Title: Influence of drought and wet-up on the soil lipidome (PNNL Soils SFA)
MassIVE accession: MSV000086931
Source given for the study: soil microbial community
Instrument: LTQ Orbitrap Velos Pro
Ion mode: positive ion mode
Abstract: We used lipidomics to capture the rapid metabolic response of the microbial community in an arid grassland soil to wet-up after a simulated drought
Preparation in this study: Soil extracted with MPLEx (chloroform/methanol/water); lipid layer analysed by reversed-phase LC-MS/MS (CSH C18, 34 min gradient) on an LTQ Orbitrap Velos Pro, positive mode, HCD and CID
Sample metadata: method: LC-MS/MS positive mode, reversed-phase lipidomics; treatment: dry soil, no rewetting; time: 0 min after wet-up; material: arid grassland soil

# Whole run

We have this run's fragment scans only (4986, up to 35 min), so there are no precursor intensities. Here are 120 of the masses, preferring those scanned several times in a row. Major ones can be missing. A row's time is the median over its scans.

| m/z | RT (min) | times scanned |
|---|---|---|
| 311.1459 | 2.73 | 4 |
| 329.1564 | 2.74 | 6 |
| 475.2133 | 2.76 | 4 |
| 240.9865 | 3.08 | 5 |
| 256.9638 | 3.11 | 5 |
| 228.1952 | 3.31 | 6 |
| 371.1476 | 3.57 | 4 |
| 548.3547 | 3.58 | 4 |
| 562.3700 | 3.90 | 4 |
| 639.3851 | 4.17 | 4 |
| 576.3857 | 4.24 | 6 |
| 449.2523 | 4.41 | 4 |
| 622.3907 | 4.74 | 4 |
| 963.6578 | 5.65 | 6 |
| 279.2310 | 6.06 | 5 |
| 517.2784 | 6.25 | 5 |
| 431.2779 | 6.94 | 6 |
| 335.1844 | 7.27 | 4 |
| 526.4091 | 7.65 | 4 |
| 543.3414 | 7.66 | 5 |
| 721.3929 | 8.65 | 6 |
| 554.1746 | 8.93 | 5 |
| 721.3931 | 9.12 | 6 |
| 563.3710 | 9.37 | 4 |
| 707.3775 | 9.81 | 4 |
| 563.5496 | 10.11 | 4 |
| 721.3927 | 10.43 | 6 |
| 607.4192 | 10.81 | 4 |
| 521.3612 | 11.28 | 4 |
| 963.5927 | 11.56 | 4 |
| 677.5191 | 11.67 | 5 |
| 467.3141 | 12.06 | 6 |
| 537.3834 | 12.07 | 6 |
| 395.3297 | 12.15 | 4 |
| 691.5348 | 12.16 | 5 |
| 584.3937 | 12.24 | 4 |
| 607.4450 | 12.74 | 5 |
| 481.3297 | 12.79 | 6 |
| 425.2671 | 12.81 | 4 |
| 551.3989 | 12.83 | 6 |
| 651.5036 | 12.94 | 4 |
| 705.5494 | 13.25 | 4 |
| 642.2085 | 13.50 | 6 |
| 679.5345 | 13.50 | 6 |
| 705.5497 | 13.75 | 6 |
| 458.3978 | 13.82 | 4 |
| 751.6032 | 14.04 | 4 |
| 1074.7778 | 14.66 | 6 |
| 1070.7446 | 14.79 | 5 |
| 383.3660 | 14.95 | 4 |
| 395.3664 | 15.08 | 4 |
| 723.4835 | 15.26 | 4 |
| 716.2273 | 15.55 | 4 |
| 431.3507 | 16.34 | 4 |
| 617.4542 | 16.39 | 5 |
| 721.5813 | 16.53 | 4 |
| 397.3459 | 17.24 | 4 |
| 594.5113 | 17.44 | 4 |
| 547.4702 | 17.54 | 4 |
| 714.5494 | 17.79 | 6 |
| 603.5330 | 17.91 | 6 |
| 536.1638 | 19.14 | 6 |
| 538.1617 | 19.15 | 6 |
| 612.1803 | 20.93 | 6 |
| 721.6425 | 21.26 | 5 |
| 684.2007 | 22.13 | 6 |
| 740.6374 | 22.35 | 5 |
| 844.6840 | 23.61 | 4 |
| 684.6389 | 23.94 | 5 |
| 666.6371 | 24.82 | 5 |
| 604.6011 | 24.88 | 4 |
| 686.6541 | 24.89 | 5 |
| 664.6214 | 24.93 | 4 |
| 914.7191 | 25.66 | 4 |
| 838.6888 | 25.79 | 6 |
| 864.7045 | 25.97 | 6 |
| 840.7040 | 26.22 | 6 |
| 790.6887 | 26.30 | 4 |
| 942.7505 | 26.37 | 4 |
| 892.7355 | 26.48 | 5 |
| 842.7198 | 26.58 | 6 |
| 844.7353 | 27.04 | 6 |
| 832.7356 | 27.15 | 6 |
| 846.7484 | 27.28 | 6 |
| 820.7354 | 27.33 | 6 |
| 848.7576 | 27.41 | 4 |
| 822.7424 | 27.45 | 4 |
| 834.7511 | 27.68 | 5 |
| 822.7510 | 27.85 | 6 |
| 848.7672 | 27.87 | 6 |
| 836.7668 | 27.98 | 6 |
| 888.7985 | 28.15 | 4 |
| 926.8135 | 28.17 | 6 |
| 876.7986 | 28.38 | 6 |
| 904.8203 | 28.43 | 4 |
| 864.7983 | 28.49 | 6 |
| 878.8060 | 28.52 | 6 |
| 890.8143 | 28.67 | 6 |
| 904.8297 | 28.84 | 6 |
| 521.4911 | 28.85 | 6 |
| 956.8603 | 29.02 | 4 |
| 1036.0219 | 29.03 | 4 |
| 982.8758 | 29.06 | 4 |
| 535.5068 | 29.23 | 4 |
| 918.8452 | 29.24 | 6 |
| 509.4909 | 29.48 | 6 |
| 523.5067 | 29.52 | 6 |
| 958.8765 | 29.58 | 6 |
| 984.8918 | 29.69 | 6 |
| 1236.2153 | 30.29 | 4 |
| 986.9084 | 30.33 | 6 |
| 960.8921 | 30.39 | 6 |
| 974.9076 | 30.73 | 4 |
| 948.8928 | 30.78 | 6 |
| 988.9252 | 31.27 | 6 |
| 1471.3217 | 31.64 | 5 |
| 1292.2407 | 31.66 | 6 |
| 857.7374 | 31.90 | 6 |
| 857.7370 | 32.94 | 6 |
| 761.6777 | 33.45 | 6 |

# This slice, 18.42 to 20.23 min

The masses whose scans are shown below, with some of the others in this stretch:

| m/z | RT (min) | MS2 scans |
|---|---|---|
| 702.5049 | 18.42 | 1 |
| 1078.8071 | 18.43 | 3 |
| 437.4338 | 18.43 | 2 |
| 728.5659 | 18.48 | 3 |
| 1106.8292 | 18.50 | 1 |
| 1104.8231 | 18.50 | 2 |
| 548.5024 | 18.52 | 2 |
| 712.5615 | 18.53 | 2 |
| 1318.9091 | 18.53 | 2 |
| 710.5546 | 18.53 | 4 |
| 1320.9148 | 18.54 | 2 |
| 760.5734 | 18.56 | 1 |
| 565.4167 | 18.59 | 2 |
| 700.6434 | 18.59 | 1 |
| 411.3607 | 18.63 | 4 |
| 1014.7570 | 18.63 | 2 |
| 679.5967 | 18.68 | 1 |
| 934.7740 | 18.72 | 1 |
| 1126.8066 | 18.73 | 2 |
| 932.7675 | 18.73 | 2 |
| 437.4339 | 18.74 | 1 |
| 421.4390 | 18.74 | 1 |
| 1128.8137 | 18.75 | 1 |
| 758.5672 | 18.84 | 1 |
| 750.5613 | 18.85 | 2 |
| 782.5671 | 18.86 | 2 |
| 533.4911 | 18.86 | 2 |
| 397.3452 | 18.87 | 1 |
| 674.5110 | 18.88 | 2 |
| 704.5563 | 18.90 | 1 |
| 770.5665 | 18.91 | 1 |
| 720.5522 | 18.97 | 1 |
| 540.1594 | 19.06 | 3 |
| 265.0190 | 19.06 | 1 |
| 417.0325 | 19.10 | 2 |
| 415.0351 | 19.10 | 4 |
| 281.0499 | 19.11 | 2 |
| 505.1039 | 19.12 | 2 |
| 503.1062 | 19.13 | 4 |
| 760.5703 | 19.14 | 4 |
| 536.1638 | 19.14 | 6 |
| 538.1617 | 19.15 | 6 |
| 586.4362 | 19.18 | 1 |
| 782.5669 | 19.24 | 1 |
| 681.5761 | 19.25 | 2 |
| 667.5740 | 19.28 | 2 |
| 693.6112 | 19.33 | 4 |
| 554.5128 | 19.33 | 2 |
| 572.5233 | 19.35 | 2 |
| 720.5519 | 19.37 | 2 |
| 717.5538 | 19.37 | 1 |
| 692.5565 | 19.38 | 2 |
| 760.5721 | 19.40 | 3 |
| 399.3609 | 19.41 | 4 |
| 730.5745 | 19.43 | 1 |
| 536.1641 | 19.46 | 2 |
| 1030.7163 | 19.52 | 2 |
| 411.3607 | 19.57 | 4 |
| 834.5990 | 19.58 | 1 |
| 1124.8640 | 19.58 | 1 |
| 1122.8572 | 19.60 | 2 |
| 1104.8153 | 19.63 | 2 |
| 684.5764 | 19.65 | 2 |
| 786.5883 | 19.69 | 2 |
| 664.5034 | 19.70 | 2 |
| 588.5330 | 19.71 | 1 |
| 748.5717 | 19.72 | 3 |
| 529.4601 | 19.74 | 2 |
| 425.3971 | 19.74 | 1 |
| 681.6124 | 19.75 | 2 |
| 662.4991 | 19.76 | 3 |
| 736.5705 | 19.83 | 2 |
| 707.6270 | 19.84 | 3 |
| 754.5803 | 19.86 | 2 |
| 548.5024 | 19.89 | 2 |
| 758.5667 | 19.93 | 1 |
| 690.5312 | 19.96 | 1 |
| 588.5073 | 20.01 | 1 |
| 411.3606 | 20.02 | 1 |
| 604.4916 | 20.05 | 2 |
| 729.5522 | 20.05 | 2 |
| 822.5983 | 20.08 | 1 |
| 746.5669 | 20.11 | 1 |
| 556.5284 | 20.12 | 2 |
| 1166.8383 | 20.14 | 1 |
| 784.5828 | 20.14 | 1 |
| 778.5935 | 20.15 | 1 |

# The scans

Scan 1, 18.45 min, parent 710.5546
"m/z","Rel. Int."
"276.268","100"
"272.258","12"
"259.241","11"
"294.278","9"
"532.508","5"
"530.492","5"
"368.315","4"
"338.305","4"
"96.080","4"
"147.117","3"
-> Level 3: related to HexCer 34:3;O2, with +CH2 (+14.0157 Da). Ion C41H76NO8+, neutral C41H75NO8. Reads as one more CH2 (methylated form or homolog). The link is tentative.
Peak assignments:
147.117: C11H15+
259.241: C19H31+
272.258: C16H34NO2+
276.268: C19H34N+
294.278: C19H36NO+
338.305: C21H40NO2+
368.315: C22H42NO3+
530.492: C35H64NO2+
532.508: C35H66NO2+

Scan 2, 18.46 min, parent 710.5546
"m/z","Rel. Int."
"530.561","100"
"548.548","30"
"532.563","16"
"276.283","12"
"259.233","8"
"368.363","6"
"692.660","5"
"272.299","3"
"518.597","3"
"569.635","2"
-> Tentative composition C41H76NO8+. A better scan would help confirm this.

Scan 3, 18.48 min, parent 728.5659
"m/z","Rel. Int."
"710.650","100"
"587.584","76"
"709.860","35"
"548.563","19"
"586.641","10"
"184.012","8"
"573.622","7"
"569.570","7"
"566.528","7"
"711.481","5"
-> Tentative composition C41H78NO9+. A better scan would help confirm this. Much of the strong signal is not assigned to this ion.

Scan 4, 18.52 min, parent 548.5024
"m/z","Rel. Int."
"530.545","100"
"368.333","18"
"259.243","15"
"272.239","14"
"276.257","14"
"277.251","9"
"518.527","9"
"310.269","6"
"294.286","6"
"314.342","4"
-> Composition C35H66NO3+; not identified further. A better scan would help confirm this. Much of the strong signal is not assigned to this ion.

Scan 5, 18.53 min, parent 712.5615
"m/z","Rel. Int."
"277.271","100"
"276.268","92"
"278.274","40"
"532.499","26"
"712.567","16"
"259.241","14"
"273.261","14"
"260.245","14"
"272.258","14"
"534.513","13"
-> Tentative composition C41H76NO8+. Likely class: Sphingolipids. The selected precursor is its M+2 isotope peak.

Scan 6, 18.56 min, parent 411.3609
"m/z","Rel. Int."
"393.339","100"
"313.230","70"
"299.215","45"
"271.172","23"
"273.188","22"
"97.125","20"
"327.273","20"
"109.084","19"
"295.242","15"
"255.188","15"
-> Composition C29H47O+; not identified further. A better scan would help confirm this. Much of the strong signal is not assigned to this ion.

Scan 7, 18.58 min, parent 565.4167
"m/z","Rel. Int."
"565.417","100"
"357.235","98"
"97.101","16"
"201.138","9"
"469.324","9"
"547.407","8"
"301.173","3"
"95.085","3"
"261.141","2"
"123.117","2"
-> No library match. Candidate ion formulas, none certain: C30H58N2NaO6+, score 0.13. Small ions: 97.101 C7H13+.

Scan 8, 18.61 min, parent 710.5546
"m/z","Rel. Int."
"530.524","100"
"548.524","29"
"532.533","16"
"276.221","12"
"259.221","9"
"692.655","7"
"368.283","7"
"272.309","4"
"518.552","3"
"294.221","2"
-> Tentative composition C41H76NO8+. A better scan would help confirm this.

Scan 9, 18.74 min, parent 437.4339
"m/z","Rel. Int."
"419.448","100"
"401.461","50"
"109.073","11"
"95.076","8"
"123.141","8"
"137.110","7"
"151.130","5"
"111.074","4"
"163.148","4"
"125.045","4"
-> Composition C29H57O2+; not identified further. A better scan would help confirm this.

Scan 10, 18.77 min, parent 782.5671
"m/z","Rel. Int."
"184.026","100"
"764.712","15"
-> Tentative composition C44H81NO8P+.

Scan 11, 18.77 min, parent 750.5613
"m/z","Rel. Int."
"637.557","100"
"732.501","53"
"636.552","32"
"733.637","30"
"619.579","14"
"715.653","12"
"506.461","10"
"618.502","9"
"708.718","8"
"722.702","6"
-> Tentative composition C40H81NO9P+.

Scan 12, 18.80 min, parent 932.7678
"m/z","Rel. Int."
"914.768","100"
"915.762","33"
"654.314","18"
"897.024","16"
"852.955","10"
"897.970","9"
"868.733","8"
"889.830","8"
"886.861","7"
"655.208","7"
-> Tentative composition C60H102NO6+.

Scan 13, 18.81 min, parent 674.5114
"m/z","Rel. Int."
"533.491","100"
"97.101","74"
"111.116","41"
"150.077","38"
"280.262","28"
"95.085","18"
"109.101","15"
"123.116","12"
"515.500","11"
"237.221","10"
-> Likely formula C37H72NO7P ([M+H]+, ion C37H73NO7P+). Likely class: Glycerophospholipids.
Peak assignments:
95.085: C7H11+
97.101: C7H13+
109.101: C8H13+
111.116: C8H15+
123.116: C9H15+
237.221: C16H29O+
280.262: C18H34NO+
515.500: C32H67O4+
533.491: C35H65O3+

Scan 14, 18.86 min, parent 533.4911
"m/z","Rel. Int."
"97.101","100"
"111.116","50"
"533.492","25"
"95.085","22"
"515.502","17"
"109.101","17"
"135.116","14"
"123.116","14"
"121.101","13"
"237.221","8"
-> Tentative composition C35H65O3+.
Peak assignments:
95.085: C7H11+
97.101: C7H13+
109.101: C8H13+
111.116: C8H15+
121.101: C9H13+
123.116: C9H15+
135.116: C10H15+
237.221: C16H29O+
533.492: C35H65O3+ precursor

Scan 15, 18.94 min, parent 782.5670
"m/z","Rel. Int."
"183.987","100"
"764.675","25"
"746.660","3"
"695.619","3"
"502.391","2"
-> Tentative composition C44H81NO8P+. A better scan would help confirm this.

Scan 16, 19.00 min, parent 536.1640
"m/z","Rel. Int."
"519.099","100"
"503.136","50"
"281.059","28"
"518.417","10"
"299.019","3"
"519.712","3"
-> Reads as siloxane background ion. A better scan would help confirm this.

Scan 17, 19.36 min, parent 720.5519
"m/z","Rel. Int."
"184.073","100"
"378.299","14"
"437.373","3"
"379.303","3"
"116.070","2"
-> [M+H]+ of PC 31:0, C39H78NO8P (rule-based lipid annotation). Sum composition; the individual chains are not resolved.
Peak assignments:
184.073: C5H15NO4P+
378.299: C23H40NO3+

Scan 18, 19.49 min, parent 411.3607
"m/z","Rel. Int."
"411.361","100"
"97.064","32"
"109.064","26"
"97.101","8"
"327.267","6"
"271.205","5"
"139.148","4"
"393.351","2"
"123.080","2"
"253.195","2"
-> Likely formula C29H46O ([M+H]+, ion C29H47O+). Likely class: Steroids and steroid derivatives.
Peak assignments:
97.064: C6H9O+
97.101: C7H13+
109.064: C7H9O+
123.080: C8H11O+
139.148: C10H19+
253.195: C19H25+
271.205: C19H27O+
327.267: C23H35O+
393.351: C29H45+
411.361: C29H47O+ precursor
Possible structures for C29H46O [M+H]+ (probability):
Stigmasta-4,22-dien-3-one, CCC(C=CC(C)C1CCC2C3CCC4=CC(=O)CCC4(C)C3CCC12C)C(C)C (43%)
C=C(C)C(C)(C)CCC(C)C1CCC2C3CCC4=CC(=O)CCC4(C)C3CCC12C (4%)
CCC(=CCC(C)C)C(C)C1CCC2C3CCC4=CC(=O)CCC4(C)C3CCC12C (3%)
something else (50%)

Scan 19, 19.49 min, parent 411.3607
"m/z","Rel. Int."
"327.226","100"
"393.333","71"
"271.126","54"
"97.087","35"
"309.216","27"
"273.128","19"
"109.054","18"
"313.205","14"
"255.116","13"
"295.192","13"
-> Composition C29H47O+; not identified further. A better scan would help confirm this. Much of the strong signal is not assigned to this ion.

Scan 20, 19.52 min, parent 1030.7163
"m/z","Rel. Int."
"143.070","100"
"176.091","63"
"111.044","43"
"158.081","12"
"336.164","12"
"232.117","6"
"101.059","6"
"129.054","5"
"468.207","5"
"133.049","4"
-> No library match. No formula scored well. Small ions: 158.081 C7H12NO3+, 143.070 C7H11O3+, 111.044 C6H7O2+, 101.059 C5H9O2+.

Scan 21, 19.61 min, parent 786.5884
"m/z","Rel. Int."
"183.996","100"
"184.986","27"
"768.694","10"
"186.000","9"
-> Tentative composition C44H83NO8P+. The selected precursor is its M+2 isotope peak.

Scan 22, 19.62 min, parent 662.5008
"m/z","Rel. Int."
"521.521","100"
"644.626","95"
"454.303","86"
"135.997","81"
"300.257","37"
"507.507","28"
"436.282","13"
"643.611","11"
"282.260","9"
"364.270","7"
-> Reads as inorganic or metal-containing ion. A better scan would help confirm this.

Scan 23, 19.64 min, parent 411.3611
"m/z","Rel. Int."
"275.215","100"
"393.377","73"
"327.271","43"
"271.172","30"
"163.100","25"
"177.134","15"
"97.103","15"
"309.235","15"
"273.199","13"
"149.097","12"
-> Composition C29H47O+; not identified further. A better scan would help confirm this. Much of the strong signal is not assigned to this ion.

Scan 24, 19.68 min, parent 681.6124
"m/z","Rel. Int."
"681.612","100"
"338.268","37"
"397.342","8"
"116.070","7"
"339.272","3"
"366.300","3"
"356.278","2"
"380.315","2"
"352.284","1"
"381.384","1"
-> Tentative composition C41H81N2O5+.
Peak assignments:
116.070: C5H10NO2+
338.268: C20H36NO3+
356.278: C20H38NO4+
366.300: C22H40NO3+
380.315: C23H42NO3+
397.342: C23H45N2O3+
681.612: C41H81N2O5+ precursor
Possible structures for C41H80N2O5 [M+H]+ (probability):
CCCCCCCCCCCCCCCCCC(=O)OC(CCCCCCCCC)CCCCCCCC(=O)NC(CCCN)C(=O)O (24%)
CCCCCCCCCCCCCCCCCC(=O)OC(CCCCCCCCCCCCCCC)CC(=O)NC(CCCN)C(=O)O (11%)
5-amino-2-(9-hexadecanoyloxyicosanoylamino)pentanoic acid, CCCCCCCCCCCCCCCC(=O)OC(CCCCCCCCCCC)CCCCCCCC(=O)NC(CCCN)C(=O)O (6%)
something else (59%)

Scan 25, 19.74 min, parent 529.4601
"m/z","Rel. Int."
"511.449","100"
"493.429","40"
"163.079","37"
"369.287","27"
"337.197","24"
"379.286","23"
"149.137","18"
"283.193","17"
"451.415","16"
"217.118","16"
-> Tentative composition C35H61O3+. Much of the strong signal is not assigned to this ion.

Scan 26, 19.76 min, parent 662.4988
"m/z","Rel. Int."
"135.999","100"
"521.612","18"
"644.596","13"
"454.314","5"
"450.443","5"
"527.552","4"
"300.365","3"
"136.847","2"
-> Reads as inorganic or metal-containing ion. A better scan would help confirm this.

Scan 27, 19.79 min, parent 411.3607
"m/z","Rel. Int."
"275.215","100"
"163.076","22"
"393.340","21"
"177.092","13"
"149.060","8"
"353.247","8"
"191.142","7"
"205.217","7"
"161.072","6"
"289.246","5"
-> Tentative composition C29H47O+. A better scan would help confirm this. Much of the strong signal is not assigned to this ion.

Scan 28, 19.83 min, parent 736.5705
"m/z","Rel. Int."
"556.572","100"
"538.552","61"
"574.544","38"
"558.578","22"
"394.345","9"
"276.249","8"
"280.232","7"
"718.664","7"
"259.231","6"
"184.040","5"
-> Composition C43H78NO8+; not identified further. A better scan would help confirm this.

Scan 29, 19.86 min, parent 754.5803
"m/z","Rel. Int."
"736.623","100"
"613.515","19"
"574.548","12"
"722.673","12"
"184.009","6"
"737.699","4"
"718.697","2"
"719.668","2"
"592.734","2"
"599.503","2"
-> Tentative composition C43H80NO9+. Another ion of the same compound would help confirm this. Much of the strong signal is not assigned to this ion.

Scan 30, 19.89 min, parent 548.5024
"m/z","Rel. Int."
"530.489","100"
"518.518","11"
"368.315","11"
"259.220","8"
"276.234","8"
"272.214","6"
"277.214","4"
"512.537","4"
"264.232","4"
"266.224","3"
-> Likely the lipid Cer 35:3;O2 (C35H65NO3, [M+H]+). A better scan would help confirm this.
Peak assignments:
368.315: C22H42NO3+
530.489: C35H64NO2+

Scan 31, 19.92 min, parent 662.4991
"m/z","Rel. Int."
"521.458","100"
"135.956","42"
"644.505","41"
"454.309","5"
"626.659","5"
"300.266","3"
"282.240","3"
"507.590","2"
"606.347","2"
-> Reads as inorganic or metal-containing ion. A better scan would help confirm this.

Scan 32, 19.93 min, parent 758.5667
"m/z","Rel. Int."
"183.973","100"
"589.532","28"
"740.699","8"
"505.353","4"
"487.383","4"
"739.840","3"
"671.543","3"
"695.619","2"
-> Tentative composition C42H81NO8P+. A better scan would help confirm this. Much of the strong signal is not assigned to this ion.

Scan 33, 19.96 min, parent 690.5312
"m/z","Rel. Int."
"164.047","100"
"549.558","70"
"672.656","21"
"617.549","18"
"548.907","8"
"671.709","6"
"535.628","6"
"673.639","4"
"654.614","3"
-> Reads as inorganic or metal-containing ion.

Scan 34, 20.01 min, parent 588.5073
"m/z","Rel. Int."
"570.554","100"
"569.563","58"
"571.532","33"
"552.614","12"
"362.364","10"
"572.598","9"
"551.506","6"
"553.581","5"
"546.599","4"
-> Reads as inorganic or metal-containing ion.

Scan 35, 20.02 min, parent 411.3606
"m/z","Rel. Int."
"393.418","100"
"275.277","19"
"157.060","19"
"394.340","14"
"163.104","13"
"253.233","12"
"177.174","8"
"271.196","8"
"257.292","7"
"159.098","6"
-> Tentative composition C29H47O+. A better scan would help confirm this.

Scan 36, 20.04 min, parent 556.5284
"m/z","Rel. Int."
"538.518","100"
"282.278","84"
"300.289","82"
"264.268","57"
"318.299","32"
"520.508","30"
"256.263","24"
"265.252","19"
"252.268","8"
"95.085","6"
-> Likely the lipid Cer 34:0;O3 (C34H69NO4, [M+H]+).
Peak assignments:
95.085: C7H11+
252.268: C17H34N+
256.263: C16H34NO+
264.268: C18H34N+
265.252: C18H33O+
282.278: C18H36NO+
300.289: C18H38NO2+
318.299: C18H40NO3+
520.508: C34H66NO2+
538.518: C34H68NO3+

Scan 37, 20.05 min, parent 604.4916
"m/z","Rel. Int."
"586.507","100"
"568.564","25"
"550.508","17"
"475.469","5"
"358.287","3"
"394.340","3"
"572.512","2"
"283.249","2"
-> Composition C37H66NO5+; not identified further. A better scan would help confirm this. Much of the strong signal is not assigned to this ion.

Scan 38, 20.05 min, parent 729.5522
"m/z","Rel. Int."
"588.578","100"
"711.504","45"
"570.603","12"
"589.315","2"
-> Composition C40H78N2O7P+; not identified further. A better scan would help confirm this.

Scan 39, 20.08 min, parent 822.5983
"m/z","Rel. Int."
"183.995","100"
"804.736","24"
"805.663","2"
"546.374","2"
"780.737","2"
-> Tentative composition C47H85NO8P+. A better scan would help confirm this.

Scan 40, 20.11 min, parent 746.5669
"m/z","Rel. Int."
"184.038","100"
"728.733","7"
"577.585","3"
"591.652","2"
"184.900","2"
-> Tentative composition C41H81NO8P+. A better scan would help confirm this.

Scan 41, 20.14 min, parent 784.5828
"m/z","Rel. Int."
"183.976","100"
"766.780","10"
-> Tentative composition C44H83NO8P+.

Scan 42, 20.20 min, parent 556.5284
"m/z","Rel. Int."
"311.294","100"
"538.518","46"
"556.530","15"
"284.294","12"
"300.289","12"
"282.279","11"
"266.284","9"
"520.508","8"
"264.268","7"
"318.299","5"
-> Likely formula C34H69NO4 ([M+H]+, ion C34H70NO4+). Likely class: Sphingolipids.
Peak assignments:
264.268: C18H34N+
266.284: C18H36N+
282.279: C18H36NO+
284.294: C18H38NO+
300.289: C18H38NO2+
311.294: C20H39O2+
318.299: C18H40NO3+
520.508: C34H66NO2+
538.518: C34H68NO3+
556.530: C34H70NO4+ precursor

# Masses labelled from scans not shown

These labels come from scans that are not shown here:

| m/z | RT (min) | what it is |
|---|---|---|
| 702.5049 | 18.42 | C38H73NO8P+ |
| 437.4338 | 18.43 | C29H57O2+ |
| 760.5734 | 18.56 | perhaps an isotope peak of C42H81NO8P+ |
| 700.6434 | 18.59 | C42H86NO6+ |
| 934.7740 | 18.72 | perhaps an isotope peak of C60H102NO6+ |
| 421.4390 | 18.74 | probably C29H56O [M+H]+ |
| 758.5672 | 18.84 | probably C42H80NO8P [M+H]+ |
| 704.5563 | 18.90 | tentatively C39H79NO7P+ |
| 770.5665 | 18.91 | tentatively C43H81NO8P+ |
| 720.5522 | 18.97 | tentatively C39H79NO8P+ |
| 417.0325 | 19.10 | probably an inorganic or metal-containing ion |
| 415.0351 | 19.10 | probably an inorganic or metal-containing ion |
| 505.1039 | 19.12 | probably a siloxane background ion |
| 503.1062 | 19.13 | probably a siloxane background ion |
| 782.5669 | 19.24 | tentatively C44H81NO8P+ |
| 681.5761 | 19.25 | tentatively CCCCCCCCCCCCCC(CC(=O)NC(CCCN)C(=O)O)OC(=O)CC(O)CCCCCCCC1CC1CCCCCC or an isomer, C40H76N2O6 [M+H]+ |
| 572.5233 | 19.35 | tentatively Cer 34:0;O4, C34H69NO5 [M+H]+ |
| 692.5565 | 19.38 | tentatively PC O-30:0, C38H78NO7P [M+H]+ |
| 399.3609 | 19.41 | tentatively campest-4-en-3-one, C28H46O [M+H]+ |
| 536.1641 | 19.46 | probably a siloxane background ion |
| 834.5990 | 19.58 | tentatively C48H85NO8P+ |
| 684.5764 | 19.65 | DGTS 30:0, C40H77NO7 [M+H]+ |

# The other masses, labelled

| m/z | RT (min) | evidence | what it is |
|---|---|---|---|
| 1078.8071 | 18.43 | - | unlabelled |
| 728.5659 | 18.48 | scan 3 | tentatively C41H78NO9+ (the spectrum may be mixed) |
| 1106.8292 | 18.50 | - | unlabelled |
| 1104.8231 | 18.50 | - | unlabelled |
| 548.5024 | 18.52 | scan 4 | probably C35H66NO3+ (the spectrum may be mixed) |
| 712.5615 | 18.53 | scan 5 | perhaps an isotope peak of C41H76NO8+ |
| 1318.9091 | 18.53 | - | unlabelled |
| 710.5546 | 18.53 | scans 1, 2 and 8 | C41H76NO8+ |
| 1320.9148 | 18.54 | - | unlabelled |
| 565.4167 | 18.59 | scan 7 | unlabelled |
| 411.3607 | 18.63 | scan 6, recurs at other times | probably C29H47O+ (the spectrum may be mixed) (perhaps background, or a peak's tail) |
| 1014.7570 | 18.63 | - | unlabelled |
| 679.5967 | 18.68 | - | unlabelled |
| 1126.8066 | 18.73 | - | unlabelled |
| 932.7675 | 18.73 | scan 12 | tentatively C60H102NO6+ |
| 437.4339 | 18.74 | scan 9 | probably C29H57O2+ |
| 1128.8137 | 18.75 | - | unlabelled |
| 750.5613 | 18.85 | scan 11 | tentatively C40H81NO9P+ |
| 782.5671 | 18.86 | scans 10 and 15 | tentatively C44H81NO8P+ |
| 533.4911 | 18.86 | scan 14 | tentatively C35H65O3+ |
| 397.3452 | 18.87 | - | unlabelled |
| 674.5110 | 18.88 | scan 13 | probably C37H72NO7P [M+H]+ |
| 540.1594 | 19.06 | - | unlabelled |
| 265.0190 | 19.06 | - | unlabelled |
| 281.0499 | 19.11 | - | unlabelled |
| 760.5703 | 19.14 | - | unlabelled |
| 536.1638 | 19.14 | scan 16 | probably a siloxane background ion |
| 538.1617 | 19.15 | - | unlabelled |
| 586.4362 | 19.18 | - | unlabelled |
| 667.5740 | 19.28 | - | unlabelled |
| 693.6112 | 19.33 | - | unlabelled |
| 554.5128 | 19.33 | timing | probably [M+H-H2O]+ of the molecule that gives 572.5233 (tentatively Cer 34:0;O4) |
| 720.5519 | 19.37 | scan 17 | PC 31:0, C39H78NO8P [M+H]+ |
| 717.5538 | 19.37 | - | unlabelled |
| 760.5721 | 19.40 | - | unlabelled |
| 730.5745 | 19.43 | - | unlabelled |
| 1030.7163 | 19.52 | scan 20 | unlabelled |
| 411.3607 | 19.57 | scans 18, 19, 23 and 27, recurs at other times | probably C29H46O [M+H]+ (perhaps background, or a peak's tail) |
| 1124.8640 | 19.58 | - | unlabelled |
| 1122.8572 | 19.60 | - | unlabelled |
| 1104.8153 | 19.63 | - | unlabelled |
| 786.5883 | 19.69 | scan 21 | perhaps an isotope peak of C44H83NO8P+ |
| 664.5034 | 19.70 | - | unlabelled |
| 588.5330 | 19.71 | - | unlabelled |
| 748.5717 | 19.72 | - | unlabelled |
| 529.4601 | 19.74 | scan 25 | tentatively C35H61O3+ (the spectrum may be mixed) |
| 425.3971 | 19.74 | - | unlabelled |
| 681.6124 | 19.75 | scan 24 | tentatively C41H81N2O5+ |
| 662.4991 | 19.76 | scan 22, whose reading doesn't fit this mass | unlabelled |
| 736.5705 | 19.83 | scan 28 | probably C43H78NO8+ |
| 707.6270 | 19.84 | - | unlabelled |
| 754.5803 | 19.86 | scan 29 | tentatively C43H80NO9+ (the spectrum may be mixed) |
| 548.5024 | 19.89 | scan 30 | likely Cer 35:3;O2, C35H65NO3 [M+H]+ |
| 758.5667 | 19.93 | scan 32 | tentatively C42H81NO8P+ (the spectrum may be mixed) |
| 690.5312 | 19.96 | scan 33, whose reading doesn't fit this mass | unlabelled |
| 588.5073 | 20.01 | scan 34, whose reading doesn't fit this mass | unlabelled |
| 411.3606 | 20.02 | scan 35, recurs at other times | tentatively C29H47O+ (perhaps background, or a peak's tail) |
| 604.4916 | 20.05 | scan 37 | probably C37H66NO5+ (the spectrum may be mixed) |
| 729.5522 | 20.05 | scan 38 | probably C40H78N2O7P+ |
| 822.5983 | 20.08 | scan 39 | tentatively C47H85NO8P+ |
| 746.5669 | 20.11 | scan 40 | tentatively C41H81NO8P+ |
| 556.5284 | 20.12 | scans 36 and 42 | likely Cer 34:0;O3, C34H69NO4 [M+H]+ |
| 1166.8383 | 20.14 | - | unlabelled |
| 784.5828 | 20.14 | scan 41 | tentatively C44H83NO8P+ |
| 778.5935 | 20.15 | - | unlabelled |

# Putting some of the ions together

- At 19.35 min, 2 masses probably come from one molecule, tentatively Cer 34:0;O4 (C34H69NO5): 572.5233 [M+H]+ and 554.5128 [M+H-H2O]+.